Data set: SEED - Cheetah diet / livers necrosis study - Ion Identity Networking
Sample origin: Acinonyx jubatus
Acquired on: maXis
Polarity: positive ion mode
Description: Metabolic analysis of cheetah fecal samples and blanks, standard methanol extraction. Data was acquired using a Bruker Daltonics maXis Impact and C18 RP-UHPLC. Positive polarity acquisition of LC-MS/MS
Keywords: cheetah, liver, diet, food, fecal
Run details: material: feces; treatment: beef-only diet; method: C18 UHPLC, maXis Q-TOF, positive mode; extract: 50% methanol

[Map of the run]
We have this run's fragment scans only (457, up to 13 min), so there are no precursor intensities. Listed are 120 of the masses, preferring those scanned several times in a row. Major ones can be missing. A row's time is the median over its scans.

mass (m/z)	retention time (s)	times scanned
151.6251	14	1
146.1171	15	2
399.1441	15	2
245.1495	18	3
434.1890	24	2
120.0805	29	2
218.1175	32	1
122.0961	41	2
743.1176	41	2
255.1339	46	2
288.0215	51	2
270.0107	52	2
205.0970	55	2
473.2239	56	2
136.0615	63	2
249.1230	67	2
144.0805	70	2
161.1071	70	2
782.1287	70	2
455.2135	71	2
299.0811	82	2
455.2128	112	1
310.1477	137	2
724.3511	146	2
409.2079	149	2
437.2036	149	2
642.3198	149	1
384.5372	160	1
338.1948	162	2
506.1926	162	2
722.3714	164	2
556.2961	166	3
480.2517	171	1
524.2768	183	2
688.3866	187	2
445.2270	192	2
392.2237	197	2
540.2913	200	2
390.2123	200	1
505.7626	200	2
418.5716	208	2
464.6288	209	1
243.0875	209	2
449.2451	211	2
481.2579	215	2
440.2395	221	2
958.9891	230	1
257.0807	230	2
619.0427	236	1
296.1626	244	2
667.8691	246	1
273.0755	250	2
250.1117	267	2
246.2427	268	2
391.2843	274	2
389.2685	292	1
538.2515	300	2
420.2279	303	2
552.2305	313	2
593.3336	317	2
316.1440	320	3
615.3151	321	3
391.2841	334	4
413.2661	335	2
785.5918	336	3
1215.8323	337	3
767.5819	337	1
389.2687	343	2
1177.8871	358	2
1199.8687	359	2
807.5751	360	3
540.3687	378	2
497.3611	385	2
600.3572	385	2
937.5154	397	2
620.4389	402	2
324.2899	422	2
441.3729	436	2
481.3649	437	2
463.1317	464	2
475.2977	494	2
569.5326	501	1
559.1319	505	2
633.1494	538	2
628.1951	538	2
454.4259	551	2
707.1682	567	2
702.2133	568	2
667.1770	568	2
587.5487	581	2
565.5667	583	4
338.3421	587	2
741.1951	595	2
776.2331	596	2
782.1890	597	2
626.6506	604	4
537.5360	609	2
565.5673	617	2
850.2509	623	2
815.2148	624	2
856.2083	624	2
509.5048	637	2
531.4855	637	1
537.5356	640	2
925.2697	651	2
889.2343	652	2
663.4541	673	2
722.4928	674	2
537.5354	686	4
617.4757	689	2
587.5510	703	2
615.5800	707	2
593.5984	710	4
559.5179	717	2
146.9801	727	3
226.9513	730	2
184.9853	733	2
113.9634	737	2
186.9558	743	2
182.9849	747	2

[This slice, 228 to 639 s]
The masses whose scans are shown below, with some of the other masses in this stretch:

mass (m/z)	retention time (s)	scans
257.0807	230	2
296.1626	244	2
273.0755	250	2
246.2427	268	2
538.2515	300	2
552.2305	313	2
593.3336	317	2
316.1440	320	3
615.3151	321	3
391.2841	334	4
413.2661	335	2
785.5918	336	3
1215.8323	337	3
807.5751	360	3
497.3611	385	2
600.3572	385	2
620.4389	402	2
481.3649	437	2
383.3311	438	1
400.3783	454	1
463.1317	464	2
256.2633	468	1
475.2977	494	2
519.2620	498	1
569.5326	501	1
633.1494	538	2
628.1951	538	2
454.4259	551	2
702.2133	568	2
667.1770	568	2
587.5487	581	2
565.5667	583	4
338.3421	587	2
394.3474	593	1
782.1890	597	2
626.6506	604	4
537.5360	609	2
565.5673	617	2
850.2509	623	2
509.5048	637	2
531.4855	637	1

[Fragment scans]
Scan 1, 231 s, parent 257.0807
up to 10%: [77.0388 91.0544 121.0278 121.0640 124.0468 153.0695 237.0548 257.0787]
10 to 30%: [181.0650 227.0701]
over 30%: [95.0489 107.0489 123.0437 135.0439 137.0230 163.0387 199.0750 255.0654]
Dihydrodaidzein, C15H12O4, [M+H]+, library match (level 2). SMILES O=C1c2ccc(O)cc2OCC1c1ccc(O)cc1.
Assigned peaks:
- 77.0388 = C6H5+ phenyl
- 91.0544 = C7H7+ benzyl/tropylium
- 95.0489 = C6H7O+ (*c1ccc(O)cc1)
- 107.0489 = C7H7O+
- 121.0278 = C7H5O2+
- 121.0640 = C8H9O+
- 123.0437 = C7H7O2+
- 135.0439 = C8H7O2+
- 137.0230 = C7H5O3+
- 153.0695 = C12H9+
- 163.0387 = C9H7O3+ (*C1COc2cc(O)ccc2C1=O)
- 181.0650 = C13H9O+ (C2H4O3 lost)
- 199.0750 = C13H11O2+ (C2H2O2 lost)
- 227.0701 = C14H11O3+ (CH2O lost)
- 257.0787 = precursor

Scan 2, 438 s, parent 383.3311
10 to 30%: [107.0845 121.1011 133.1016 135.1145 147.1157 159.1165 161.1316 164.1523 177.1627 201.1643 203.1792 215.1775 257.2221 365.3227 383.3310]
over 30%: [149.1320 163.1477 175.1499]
Composition C27H43O+; not identified further. A better scan would help confirm this.
Assigned peaks:
- 107.0845 = C8H11+
- 121.1011 = C9H13+
- 133.1016 = C10H13+
- 147.1157 = C11H15+
- 149.1320 = C11H17+
- 159.1165 = C12H15+
- 161.1316 = C12H17+
- 163.1477 = C12H19+
- 177.1627 = C13H21+
- 201.1643 = C15H21+
- 203.1792 = C15H23+
- 383.3310 = precursor

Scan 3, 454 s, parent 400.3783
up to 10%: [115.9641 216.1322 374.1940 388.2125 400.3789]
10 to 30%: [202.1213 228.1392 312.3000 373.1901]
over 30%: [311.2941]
Composition C24H50NO3+; not identified further. A better scan would help confirm this.
Assigned peaks:
- 311.2941 = C20H39O2+ (C4H11NO lost)
- 400.3789 = precursor

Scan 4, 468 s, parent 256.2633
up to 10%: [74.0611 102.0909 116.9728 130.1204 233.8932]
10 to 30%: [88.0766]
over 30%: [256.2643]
Composition C16H34NO+; not identified further. A better scan would help confirm this.

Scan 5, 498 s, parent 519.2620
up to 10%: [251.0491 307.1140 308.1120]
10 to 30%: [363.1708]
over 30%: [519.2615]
Ion formula probably C32H36N2NaO3+. Another ion of the same compound would help confirm this.
Assigned peaks:
- 308.1120 = C16H17N2NaO3+•
- 519.2615 = precursor

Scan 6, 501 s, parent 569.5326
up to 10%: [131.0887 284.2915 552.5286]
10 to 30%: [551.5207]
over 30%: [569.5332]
Likely inorganic or metal-containing ion. A better scan would help confirm this.

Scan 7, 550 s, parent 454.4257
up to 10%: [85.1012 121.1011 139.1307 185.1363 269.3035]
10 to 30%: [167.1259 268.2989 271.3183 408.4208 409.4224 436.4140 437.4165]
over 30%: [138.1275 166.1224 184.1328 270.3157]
[M+H]+ of C28H55NO3; a weak lead is 10-(octadecylamino)-10-oxodecanoic acid, CCCCCCCCCCCCCCCCCCNC(=O)CCCCCCCCC(=O)O or something close to it.
Assigned peaks:
- 85.1012 = C6H13+
- 121.1011 = C9H13+
- 138.1275 = C9H16N+
- 166.1224 = C10H16NO+
- 184.1328 = C10H18NO2+
- 268.2989 = C18H38N+
- 270.3157 = C18H40N+
- 408.4208 = C27H54NO+ (CH2O2 lost)
- 436.4140 = C28H54NO2+ (H2O lost)

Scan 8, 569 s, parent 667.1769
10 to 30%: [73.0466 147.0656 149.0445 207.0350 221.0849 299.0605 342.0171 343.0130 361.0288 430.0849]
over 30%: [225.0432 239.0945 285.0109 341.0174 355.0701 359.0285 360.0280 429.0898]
Likely siloxane background ion.

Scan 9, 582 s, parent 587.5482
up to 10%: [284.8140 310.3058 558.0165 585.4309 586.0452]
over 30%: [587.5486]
Composition C36H72N2NaO2+; not identified further. Another ion of the same compound would help confirm this.

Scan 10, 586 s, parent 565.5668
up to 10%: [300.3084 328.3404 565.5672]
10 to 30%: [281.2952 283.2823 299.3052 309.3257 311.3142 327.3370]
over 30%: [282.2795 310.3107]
Likely N-[2-(hexadecanoylamino)ethyl]octadecanamide, CCCCCCCCCCCCCCCCCC(=O)NCCNC(=O)CCCCCCCCCCCCCCC or a close isomer (C36H72N2O2, [M+H]+).
Assigned peaks:
- 281.2952 = C18H37N2+
- 282.2795 = C18H36NO+
- 299.3052 = C18H39N2O+
- 309.3257 = C20H41N2+
- 310.3107 = C20H40NO+
- 327.3370 = C20H43N2O+
- 565.5672 = precursor

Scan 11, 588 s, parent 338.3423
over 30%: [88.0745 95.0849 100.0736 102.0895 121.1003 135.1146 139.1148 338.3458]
Composition C22H44NO+; not identified further. A better scan would help confirm this. Much of the strong signal is not assigned to this ion.

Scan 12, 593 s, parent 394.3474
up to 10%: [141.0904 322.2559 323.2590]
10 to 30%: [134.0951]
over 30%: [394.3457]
Composition C28H44N+; not identified further. A better scan would help confirm this.

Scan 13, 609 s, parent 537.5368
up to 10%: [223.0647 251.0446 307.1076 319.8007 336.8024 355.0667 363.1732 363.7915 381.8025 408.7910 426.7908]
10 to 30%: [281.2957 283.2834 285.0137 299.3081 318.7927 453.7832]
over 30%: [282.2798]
[M+H]+ of C34H68N2O2; a weak lead is N-[2-(hexadecanoylamino)ethyl]hexadecanamide, CCCCCCCCCCCCCCCC(=O)NCCNC(=O)CCCCCCCCCCCCCCC or something close to it. A better scan would help confirm this.
Assigned peaks:
- 281.2957 = C18H37N2+
- 282.2798 = C18H36NO+

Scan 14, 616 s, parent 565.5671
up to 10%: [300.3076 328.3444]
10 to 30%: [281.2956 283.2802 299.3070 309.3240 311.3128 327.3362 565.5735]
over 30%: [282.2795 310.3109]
Likely N-[2-(hexadecanoylamino)ethyl]octadecanamide, CCCCCCCCCCCCCCCCCC(=O)NCCNC(=O)CCCCCCCCCCCCCCC or a close isomer (C36H72N2O2, [M+H]+).
Assigned peaks:
- 281.2956 = C18H37N2+
- 282.2795 = C18H36NO+
- 310.3109 = C20H40NO+
- 327.3362 = C20H43N2O+

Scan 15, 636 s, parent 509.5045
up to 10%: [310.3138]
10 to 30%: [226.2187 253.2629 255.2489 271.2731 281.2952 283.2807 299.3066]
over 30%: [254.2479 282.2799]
[M+H]+ of C32H64N2O2; a weak lead is N-[2-(tetradecanoylamino)ethyl]hexadecanamide, CCCCCCCCCCCCCCCC(=O)NCCNC(=O)CCCCCCCCCCCCC or something close to it. Class: Fatty Acyls.
Assigned peaks:
- 253.2629 = C16H33N2+
- 254.2479 = C16H32NO+
- 271.2731 = C16H35N2O+
- 281.2952 = C18H37N2+
- 282.2799 = C18H36NO+

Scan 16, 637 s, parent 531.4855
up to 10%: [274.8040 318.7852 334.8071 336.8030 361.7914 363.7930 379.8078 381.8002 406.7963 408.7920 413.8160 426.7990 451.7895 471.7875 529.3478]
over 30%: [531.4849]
Comes out with scan 15, and the two masses fit one molecule, C32H64N2O2, as [M+H]+ there and [M+Na]+ here. So this ion is probably C32H64N2NaO2+.

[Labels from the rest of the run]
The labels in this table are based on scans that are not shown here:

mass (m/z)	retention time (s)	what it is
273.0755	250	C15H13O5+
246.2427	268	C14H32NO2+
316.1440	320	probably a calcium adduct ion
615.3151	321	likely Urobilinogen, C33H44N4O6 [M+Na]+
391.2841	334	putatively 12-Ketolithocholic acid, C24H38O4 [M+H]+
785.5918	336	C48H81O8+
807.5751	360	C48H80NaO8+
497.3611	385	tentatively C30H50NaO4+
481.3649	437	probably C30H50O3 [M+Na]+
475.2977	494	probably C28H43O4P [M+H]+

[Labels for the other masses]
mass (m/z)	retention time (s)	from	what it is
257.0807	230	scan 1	putatively Dihydrodaidzein, C15H12O4 [M+H]+
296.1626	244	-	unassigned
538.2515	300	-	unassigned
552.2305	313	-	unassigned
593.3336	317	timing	probably [M+H]+ of the molecule that gives 615.3151 (likely Urobilinogen)
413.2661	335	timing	probably [M+Na]+ of the molecule that gives 391.2841 (putatively 12-Ketolithocholic acid)
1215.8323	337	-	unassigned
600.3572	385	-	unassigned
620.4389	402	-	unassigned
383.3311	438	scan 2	probably C27H43O+
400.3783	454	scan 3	probably C24H50NO3+
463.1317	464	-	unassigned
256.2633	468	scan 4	probably C16H34NO+
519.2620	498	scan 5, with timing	tentatively C32H36N2NaO3+, though it may just be [M+2Na-H]+ of the molecule that gives 475.2977 (C28H43O4P)
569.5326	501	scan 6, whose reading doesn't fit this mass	unassigned
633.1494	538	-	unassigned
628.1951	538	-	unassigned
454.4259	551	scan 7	tentatively 10-(octadecylamino)-10-oxodecanoic acid or an isomer, C28H55NO3 [M+H]+, usually a lab contaminant
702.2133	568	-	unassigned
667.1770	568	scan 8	probably a siloxane background ion
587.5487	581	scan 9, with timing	probably [M+Na]+ of the molecule that gives 565.5667 (likely N-[2-(hexadecanoylamino)ethyl]octadecanamide or an isomer), usually a lab contaminant
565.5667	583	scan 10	likely N-[2-(hexadecanoylamino)ethyl]octadecanamide or an isomer, C36H72N2O2 [M+H]+, usually a lab contaminant
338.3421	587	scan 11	probably C22H44NO+ (the spectrum may be mixed)
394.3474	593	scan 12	probably C28H44N+
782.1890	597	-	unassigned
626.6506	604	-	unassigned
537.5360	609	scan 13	tentatively N-[2-(hexadecanoylamino)ethyl]hexadecanamide or an isomer, C34H68N2O2 [M+H]+, usually a lab contaminant
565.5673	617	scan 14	likely N-[2-(hexadecanoylamino)ethyl]octadecanamide or an isomer, C36H72N2O2 [M+H]+, usually a lab contaminant
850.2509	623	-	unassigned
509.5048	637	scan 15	tentatively N-[2-(tetradecanoylamino)ethyl]hexadecanamide or an isomer, C32H64N2O2 [M+H]+, usually a lab contaminant
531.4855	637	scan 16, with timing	probably [M+Na]+ of the molecule that gives 509.5048 (C32H64N2O2), usually a lab contaminant

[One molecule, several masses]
- At 321 s, 2 masses probably come from one molecule, likely Urobilinogen (C33H44N4O6): 615.3151 [M+Na]+ and 593.3336 [M+H]+.
- At 334 s, 2 masses probably come from one molecule, putatively 12-Ketolithocholic acid (C24H38O4): 391.2841 [M+H]+ and 413.2661 [M+Na]+.
- At 583 s, 2 masses probably come from one molecule, likely N-[2-(hexadecanoylamino)ethyl]octadecanamide or an isomer (C36H72N2O2), usually a lab contaminant: 565.5667 [M+H]+ and 587.5487 [M+Na]+.
- At 637 s, 2 masses probably come from one molecule, tentatively N-[2-(tetradecanoylamino)ethyl]hexadecanamide or an isomer (C32H64N2O2), usually a lab contaminant: 509.5048 [M+H]+ and 531.4855 [M+Na]+.